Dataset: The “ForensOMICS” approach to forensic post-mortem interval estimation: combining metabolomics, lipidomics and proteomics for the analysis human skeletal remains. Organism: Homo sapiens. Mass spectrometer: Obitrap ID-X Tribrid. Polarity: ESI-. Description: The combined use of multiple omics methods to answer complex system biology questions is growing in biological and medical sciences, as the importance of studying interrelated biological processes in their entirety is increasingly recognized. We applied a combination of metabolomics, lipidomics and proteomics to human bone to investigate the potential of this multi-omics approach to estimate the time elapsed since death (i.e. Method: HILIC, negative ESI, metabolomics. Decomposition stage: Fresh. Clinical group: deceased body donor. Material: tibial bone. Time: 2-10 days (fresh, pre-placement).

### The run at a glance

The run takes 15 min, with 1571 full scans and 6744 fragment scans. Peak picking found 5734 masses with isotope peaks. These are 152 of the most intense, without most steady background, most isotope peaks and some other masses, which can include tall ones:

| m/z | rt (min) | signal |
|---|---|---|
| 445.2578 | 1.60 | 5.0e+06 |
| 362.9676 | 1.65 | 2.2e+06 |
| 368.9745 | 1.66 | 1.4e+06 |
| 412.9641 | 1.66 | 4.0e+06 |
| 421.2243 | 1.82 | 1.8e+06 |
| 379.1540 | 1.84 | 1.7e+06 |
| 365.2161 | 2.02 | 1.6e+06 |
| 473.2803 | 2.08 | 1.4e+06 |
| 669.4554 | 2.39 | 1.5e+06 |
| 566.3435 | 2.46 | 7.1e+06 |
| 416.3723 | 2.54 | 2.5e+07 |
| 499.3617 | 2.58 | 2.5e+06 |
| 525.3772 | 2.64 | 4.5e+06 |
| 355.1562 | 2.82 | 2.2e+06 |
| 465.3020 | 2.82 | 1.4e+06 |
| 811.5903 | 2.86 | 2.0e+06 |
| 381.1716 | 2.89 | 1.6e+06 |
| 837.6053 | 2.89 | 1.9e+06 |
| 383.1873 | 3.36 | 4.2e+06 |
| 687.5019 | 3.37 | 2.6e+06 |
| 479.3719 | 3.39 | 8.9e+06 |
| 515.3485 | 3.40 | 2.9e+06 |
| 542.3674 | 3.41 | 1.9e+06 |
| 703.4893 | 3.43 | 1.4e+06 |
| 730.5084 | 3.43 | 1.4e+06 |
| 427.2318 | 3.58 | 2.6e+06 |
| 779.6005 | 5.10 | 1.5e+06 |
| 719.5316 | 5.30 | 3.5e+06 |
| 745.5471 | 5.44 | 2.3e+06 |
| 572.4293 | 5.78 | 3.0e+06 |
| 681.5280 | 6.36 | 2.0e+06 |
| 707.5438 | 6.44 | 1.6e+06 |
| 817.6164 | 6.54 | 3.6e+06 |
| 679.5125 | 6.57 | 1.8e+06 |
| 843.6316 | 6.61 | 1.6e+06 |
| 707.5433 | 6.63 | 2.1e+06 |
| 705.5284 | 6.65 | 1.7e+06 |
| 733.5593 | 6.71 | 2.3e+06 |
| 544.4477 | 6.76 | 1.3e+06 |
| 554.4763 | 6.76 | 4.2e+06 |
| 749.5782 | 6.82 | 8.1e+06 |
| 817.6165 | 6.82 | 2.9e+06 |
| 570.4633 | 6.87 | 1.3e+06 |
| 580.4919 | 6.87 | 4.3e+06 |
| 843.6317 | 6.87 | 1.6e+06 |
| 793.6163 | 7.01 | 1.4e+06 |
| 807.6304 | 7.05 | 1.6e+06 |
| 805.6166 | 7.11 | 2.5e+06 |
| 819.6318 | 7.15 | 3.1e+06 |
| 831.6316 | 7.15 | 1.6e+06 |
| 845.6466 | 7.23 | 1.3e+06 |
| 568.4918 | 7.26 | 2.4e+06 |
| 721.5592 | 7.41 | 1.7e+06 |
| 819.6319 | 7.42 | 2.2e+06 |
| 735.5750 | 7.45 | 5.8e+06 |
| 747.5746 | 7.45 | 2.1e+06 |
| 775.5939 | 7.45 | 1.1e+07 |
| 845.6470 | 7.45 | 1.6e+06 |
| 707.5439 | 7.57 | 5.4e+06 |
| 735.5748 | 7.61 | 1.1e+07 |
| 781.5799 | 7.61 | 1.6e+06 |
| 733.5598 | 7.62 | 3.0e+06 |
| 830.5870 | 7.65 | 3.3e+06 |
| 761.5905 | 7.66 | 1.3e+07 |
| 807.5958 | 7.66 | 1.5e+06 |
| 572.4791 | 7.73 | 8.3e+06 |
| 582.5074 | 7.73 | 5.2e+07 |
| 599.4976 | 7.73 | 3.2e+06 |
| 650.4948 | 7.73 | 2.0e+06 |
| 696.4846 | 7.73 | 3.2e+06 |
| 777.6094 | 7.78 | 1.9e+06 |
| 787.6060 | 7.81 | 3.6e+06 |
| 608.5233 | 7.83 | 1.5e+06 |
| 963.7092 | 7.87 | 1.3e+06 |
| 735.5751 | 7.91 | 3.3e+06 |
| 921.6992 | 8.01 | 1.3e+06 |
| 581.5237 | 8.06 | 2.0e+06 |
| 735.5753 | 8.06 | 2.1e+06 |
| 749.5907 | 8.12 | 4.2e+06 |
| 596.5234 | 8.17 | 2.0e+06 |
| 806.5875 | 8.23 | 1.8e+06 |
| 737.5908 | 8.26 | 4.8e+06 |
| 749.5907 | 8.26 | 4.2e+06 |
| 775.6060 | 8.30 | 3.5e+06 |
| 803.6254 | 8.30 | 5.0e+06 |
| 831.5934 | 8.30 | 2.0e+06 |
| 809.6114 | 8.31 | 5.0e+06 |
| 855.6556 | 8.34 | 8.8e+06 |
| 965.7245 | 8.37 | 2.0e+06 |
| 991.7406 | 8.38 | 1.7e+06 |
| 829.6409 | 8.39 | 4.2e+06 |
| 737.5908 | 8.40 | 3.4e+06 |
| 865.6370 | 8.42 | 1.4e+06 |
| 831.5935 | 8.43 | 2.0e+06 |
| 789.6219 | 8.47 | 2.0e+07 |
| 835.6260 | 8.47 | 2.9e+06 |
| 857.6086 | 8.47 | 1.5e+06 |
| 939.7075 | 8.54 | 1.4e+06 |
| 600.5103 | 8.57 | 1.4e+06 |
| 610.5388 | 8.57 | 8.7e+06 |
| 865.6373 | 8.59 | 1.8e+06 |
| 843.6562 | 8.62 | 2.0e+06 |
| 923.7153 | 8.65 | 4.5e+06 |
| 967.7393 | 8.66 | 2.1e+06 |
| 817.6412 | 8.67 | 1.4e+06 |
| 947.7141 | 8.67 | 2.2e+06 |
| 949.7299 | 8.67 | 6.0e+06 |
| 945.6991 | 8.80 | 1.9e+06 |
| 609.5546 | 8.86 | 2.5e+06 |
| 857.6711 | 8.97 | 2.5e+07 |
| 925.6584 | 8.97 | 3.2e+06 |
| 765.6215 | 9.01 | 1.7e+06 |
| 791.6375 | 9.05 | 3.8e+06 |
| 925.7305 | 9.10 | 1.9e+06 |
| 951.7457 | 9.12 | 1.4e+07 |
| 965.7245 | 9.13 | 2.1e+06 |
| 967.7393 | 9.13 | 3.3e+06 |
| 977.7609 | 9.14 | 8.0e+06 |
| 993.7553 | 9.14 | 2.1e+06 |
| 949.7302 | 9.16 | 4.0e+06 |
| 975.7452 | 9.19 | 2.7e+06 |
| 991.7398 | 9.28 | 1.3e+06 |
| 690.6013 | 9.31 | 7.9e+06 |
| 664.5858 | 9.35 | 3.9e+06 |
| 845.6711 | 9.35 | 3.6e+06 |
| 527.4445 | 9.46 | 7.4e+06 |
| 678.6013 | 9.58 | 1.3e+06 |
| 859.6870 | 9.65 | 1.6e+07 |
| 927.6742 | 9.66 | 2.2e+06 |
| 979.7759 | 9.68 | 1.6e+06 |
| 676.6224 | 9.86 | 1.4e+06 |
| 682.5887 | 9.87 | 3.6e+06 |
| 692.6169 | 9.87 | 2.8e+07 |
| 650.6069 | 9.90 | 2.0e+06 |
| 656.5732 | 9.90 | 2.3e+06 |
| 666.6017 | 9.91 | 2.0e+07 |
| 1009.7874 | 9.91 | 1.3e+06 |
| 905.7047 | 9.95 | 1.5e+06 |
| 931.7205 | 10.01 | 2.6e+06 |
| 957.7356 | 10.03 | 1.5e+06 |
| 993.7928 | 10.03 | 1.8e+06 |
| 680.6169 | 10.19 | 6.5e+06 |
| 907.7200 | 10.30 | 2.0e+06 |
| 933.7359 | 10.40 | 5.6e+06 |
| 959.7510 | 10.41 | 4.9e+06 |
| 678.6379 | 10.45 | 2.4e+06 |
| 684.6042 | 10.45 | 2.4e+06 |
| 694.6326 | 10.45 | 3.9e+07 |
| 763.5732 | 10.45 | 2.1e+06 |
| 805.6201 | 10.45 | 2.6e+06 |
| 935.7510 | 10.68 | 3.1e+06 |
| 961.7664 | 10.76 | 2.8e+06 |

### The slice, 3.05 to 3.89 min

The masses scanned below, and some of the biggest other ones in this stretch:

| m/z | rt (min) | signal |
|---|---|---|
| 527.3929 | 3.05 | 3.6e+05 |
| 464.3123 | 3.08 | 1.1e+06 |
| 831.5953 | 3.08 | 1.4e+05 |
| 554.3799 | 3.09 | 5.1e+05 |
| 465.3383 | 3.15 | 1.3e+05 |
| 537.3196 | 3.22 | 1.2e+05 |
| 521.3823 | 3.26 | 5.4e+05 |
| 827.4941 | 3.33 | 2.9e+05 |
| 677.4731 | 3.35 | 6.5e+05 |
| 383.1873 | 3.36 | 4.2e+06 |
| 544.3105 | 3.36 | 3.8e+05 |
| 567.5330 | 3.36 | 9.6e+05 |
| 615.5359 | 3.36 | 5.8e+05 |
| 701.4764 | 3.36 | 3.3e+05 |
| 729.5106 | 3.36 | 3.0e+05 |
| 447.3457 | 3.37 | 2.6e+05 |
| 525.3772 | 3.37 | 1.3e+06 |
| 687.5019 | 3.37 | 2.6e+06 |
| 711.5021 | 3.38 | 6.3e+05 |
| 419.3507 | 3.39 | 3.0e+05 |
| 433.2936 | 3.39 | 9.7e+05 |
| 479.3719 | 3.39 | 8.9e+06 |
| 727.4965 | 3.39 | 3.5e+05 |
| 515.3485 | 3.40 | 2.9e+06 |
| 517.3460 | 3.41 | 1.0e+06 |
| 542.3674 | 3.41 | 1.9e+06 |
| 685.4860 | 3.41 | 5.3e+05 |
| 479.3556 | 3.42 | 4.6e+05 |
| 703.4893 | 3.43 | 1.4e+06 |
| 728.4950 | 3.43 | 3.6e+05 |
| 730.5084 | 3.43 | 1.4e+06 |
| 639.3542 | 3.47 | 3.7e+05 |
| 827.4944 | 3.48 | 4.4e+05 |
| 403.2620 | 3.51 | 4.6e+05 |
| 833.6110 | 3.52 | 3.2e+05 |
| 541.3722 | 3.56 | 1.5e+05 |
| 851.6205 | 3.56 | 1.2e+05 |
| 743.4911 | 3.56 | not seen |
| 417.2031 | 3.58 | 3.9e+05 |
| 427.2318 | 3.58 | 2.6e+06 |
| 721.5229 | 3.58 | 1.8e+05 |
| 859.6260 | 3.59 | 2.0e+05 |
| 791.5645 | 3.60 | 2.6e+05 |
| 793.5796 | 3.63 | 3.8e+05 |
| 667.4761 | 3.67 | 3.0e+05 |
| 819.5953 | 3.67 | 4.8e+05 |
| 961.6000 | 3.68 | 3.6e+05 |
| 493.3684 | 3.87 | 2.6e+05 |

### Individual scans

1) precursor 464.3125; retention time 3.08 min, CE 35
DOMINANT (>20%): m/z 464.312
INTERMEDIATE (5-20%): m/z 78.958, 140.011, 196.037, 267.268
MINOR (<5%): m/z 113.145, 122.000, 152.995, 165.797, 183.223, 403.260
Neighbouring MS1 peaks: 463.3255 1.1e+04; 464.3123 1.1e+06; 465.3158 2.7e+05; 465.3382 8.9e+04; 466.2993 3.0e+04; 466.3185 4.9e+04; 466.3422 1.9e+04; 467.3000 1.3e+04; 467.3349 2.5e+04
Composition C23H47NO6P-; not identified further. Class: Glycerophospholipids.
Peak assignments:
464.312 = C23H47NO6P- (precursor)
403.260 = C21H40O5P- loss of C2H7NO
267.268 = C18H35O-
196.037 = C5H11NO5P-
152.995 = C3H6O5P-
140.011 = C2H7NO4P-
122.000 = C2H5NO3P-
78.958 = O3P-

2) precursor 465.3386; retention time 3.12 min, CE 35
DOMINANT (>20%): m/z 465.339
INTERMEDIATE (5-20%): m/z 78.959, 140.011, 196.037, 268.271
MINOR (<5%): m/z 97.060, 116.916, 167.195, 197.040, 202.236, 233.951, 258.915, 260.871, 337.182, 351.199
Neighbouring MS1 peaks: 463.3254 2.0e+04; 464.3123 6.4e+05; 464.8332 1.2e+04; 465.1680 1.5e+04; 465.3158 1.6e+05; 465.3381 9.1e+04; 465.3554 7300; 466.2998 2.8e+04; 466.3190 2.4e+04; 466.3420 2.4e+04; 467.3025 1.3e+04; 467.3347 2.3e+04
Tentative composition C28H47O5-. What was isolated is the M+2 isotope of that ion. The spectrum may be mixed.

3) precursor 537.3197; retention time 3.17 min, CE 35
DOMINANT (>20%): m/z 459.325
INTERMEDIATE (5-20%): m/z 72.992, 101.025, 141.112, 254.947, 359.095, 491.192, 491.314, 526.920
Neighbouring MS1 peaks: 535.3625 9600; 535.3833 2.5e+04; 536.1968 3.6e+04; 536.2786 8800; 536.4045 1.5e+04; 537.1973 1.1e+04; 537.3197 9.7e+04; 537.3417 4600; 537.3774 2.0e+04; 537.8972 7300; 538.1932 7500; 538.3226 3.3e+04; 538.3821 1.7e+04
Losses from the precursor: CH2O2 to 491.314. Candidate ion formulas, none certain: C33H45O6- 0.60. Assuming C33H45O6-: peaks explained: 491.314 C32H43O4-, 459.325 C32H43O2-, 101.025 C4H5O3-, 72.992 C2HO3-.

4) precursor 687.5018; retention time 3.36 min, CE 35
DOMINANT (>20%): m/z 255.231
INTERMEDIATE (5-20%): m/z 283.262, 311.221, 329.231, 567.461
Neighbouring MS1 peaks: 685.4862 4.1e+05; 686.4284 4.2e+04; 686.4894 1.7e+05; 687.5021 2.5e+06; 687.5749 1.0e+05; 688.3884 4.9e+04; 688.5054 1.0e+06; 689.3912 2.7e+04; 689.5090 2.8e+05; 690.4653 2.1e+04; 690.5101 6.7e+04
Composition C38H71O10-; not identified further.
Peak assignments:
567.461 = C34H63O6-
329.231 = C18H33O5-
311.221 = C18H31O4-
283.262 = C18H35O2-
255.231 = C16H31O2-

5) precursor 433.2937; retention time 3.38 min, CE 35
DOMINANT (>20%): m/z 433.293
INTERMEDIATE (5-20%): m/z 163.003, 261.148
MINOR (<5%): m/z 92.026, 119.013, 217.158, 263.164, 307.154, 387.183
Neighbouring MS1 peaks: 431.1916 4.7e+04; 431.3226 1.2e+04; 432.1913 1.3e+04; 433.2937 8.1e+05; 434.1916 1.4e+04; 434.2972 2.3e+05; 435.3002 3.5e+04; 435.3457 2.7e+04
Likely formula C26H42O5 ([M-H]-, ion C26H41O5-). Class: Benzene and substituted derivatives.
Peak assignments:
433.293 = C26H41O5- (precursor)
307.154 = C17H23O5-
263.164 = C16H23O3-
261.148 = C16H21O3-
217.158 = C15H21O-
Chance of each structure for C26H42O5 [M-H]-:
bis(7-methyloctyl) 4-hydroxybenzene-1,2-dicarboxylate, CC(C)CCCCCCOC(=O)c1ccc(O)cc1C(=O)OCCCCCCC(C)C, p=0.19
CCCCCCCCCOC(=O)c1ccc(O)cc1C(=O)OCCCCCCCCC (in silico), p=0.03
something else, p=0.78

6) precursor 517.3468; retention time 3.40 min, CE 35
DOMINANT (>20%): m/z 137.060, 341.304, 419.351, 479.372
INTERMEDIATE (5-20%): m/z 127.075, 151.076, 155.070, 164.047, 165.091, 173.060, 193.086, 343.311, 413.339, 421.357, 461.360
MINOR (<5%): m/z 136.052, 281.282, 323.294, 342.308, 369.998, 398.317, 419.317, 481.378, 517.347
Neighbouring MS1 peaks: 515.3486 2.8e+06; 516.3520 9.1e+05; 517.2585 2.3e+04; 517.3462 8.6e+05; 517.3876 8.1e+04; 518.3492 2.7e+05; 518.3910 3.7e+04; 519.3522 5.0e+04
Candidate ion formulas, none certain: C31H50O4P- 0.68; C26H49N2O8- 0.27. If right, neutral C31H51O4P, [M-H]-.

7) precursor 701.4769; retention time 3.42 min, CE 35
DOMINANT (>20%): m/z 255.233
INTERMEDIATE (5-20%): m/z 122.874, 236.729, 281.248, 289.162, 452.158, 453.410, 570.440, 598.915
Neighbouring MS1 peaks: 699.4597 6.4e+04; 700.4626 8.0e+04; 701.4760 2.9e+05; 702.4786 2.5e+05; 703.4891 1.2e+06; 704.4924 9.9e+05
Candidate ion formulas, none certain: C38H70O9P- 0.35; C45H65O6- 0.15.

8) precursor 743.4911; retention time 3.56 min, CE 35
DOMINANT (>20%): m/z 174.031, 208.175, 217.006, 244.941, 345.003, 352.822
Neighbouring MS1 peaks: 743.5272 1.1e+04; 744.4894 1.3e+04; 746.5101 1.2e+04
Tentative composition C39H68N4NaO8-. Another ion of the same compound would help confirm this.

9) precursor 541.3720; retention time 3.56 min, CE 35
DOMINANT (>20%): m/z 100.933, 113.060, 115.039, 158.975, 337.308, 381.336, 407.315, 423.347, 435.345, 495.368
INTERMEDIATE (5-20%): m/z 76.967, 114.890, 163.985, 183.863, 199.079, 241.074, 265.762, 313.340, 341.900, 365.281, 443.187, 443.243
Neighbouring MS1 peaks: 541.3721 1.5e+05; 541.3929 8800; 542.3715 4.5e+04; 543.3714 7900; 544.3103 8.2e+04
Composition C30H53O8-; not identified further.
Peak assignments:
495.368 = C29H51O6- loss of CH2O2
435.345 = C27H47O4-
423.347 = C26H47O4-
407.315 = C25H43O4-
381.336 = C24H45O3-
337.308 = C22H41O2-
115.039 = C5H7O3-
113.060 = C6H9O2-

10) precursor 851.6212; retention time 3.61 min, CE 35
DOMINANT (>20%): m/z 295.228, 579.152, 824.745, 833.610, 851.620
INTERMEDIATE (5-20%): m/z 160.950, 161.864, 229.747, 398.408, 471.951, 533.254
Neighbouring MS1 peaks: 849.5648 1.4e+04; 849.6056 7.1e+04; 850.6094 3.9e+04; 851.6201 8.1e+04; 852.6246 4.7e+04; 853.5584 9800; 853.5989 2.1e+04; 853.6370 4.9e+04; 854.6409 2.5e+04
Tentative composition C49H87O11-. Another ion of the same compound would help confirm this.

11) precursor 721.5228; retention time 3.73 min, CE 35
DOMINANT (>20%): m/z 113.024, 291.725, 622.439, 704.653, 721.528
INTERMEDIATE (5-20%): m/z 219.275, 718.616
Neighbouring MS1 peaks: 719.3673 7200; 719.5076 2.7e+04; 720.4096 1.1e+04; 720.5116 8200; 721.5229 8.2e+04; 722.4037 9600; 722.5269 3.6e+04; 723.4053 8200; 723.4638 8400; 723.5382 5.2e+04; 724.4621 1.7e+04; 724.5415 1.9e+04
Tentative composition C42H73O9-. A better scan would help confirm this.

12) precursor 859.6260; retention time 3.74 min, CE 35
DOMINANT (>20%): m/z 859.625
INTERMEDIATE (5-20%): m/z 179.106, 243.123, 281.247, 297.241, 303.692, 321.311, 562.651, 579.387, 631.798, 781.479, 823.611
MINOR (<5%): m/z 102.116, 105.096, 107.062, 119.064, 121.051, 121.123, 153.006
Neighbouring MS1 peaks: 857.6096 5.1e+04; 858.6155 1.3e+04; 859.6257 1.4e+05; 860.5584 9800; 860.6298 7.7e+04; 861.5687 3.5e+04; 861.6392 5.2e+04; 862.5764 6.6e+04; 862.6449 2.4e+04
Tentative composition C51H87O10-.
Peak assignments:
859.625 = C51H87O10- (precursor)
823.611 = C51H83O8- loss of 2 H2O
579.387 = C33H55O8-
297.241 = C18H33O3-
281.247 = C18H33O2-
243.123 = C12H19O5-
179.106 = C11H15O2-
121.051 = C4H9O4-

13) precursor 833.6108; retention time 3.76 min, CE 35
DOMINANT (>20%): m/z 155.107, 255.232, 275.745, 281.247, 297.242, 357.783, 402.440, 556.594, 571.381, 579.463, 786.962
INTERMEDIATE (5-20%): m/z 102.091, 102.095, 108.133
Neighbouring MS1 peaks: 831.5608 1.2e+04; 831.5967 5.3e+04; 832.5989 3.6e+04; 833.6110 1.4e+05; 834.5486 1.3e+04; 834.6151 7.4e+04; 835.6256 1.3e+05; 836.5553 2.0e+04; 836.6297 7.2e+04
Tentative composition C49H85O10-.
Peak assignments:
579.463 = C35H63O6-
571.381 = C31H55O9-
297.242 = C18H33O3-
281.247 = C18H33O2-
255.232 = C16H31O2-
155.107 = C9H15O2-

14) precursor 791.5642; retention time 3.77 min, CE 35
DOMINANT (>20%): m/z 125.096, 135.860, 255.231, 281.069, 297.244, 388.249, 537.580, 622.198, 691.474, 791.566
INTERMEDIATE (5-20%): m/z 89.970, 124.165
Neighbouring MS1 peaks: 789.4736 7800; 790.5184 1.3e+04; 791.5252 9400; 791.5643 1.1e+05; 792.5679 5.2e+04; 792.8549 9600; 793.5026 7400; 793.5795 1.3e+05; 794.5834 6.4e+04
Tentative composition C46H79O10-.
Peak assignments:
791.566 = C46H79O10- (precursor)
691.474 = C40H67O9-
297.244 = C18H33O3-
255.231 = C16H31O2-
125.096 = C8H13O-

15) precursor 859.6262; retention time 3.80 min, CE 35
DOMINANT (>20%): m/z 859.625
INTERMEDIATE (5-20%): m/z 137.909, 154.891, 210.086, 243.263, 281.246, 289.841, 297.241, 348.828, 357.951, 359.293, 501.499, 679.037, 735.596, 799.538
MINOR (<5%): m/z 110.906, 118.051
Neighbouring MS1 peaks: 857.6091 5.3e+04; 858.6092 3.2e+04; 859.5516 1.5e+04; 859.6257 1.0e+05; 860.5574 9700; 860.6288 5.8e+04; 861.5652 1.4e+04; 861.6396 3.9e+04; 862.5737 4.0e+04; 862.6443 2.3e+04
Composition C51H87O10-; not identified further. A better scan would help confirm this.

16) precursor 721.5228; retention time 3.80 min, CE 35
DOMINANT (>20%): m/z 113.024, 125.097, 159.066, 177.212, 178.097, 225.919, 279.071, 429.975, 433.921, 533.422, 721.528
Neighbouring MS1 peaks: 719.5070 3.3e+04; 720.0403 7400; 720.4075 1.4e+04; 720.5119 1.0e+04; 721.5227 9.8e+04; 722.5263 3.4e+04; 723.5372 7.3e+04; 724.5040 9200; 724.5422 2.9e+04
Tentative composition C42H73O9-. A better scan would help confirm this.
Peak assignments:
721.528 = C42H73O9- (precursor)
533.422 = C33H57O5-
279.071 = C10H15O9-
159.066 = C7H11O4-
125.097 = C8H13O-
113.024 = C5H5O3-

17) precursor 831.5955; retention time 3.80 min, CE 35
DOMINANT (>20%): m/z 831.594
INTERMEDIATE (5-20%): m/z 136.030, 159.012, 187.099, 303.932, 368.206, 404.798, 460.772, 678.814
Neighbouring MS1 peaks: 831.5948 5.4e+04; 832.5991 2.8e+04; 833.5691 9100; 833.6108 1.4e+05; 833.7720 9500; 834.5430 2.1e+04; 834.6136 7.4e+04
Tentative composition C47H84NaO10-. Another ion of the same compound would help confirm this.

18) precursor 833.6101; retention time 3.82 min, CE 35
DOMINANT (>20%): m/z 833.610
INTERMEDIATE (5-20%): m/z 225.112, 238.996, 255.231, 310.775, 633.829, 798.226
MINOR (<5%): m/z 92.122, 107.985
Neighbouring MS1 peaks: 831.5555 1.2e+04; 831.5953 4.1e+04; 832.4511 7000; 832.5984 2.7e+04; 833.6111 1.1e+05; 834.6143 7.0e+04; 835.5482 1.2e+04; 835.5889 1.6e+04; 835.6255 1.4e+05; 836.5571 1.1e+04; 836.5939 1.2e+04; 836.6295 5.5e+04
Tentative composition C49H85O10-.
Peak assignments:
833.610 = C49H85O10- (precursor)
255.231 = C16H31O2-
225.112 = C12H17O4-

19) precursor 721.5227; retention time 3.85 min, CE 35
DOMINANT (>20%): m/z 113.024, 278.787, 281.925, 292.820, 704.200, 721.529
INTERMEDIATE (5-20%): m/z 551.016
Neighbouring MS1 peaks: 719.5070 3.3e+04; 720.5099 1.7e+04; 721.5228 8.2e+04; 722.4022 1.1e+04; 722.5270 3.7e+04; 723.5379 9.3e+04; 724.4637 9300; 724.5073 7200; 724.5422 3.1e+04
Tentative composition C42H73O9-. A better scan would help confirm this.

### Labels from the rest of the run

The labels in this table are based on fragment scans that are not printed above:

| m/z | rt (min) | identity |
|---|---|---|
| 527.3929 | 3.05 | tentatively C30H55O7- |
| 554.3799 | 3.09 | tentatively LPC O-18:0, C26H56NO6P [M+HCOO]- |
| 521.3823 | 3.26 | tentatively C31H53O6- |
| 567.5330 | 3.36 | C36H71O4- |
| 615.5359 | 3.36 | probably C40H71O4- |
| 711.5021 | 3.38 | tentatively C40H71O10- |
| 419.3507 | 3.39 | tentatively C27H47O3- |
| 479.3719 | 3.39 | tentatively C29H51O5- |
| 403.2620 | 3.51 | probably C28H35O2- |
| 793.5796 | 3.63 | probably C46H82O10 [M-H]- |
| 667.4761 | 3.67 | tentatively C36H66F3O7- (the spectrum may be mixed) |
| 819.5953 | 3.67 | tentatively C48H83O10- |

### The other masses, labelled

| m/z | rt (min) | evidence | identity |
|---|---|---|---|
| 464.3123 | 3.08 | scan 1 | C23H47NO6P- |
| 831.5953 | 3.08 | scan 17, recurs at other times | tentatively C47H84NaO10- (perhaps background, or a peak's tail) |
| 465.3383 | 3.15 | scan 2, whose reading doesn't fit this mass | unknown |
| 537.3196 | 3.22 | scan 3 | unknown |
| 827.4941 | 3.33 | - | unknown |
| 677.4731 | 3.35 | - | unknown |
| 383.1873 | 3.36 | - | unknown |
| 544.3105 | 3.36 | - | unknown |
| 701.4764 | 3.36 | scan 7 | unknown |
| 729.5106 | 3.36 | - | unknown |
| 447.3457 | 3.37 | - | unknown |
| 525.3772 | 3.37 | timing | probably [M+HCOO]- of the molecule that gives 479.3719 (tentatively C29H52O5) |
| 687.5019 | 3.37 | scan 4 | C38H71O10- |
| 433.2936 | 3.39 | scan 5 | probably C26H42O5 [M-H]- |
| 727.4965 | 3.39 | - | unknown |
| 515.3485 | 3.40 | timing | probably [M+Cl]- of the molecule that gives 479.3719 (tentatively C29H52O5) |
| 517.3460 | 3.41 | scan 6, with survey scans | probably an isotope peak of 515.3485 |
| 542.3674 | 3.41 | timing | probably [M+NO3]- of the molecule that gives 479.3719 (tentatively C29H52O5) |
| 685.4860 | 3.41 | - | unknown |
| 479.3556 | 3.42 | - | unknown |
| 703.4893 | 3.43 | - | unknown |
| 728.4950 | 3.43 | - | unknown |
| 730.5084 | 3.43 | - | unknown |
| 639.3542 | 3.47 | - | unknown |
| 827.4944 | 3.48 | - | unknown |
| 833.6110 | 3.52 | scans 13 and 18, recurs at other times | tentatively C49H85O10- (perhaps background, or a peak's tail) |
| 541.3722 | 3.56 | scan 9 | C30H53O8- |
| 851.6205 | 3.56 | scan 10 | tentatively C49H87O11- |
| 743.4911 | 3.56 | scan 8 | tentatively C39H68N4NaO8- (not in the survey scan, so doubtful) |
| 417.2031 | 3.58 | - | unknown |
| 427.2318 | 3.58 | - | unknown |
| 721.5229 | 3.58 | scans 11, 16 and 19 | tentatively C42H73O9- |
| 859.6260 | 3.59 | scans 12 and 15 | tentatively C51H87O10- |
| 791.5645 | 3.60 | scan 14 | tentatively C46H79O10- |
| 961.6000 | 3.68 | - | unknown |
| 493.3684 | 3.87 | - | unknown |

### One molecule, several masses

- At 3.39 min, 4 masses probably come from one molecule, C29H52O5: 479.3719 [M-H]-, 525.3772 [M+HCOO]-, 515.3485 [M+Cl]- and 542.3674 [M+NO3]-.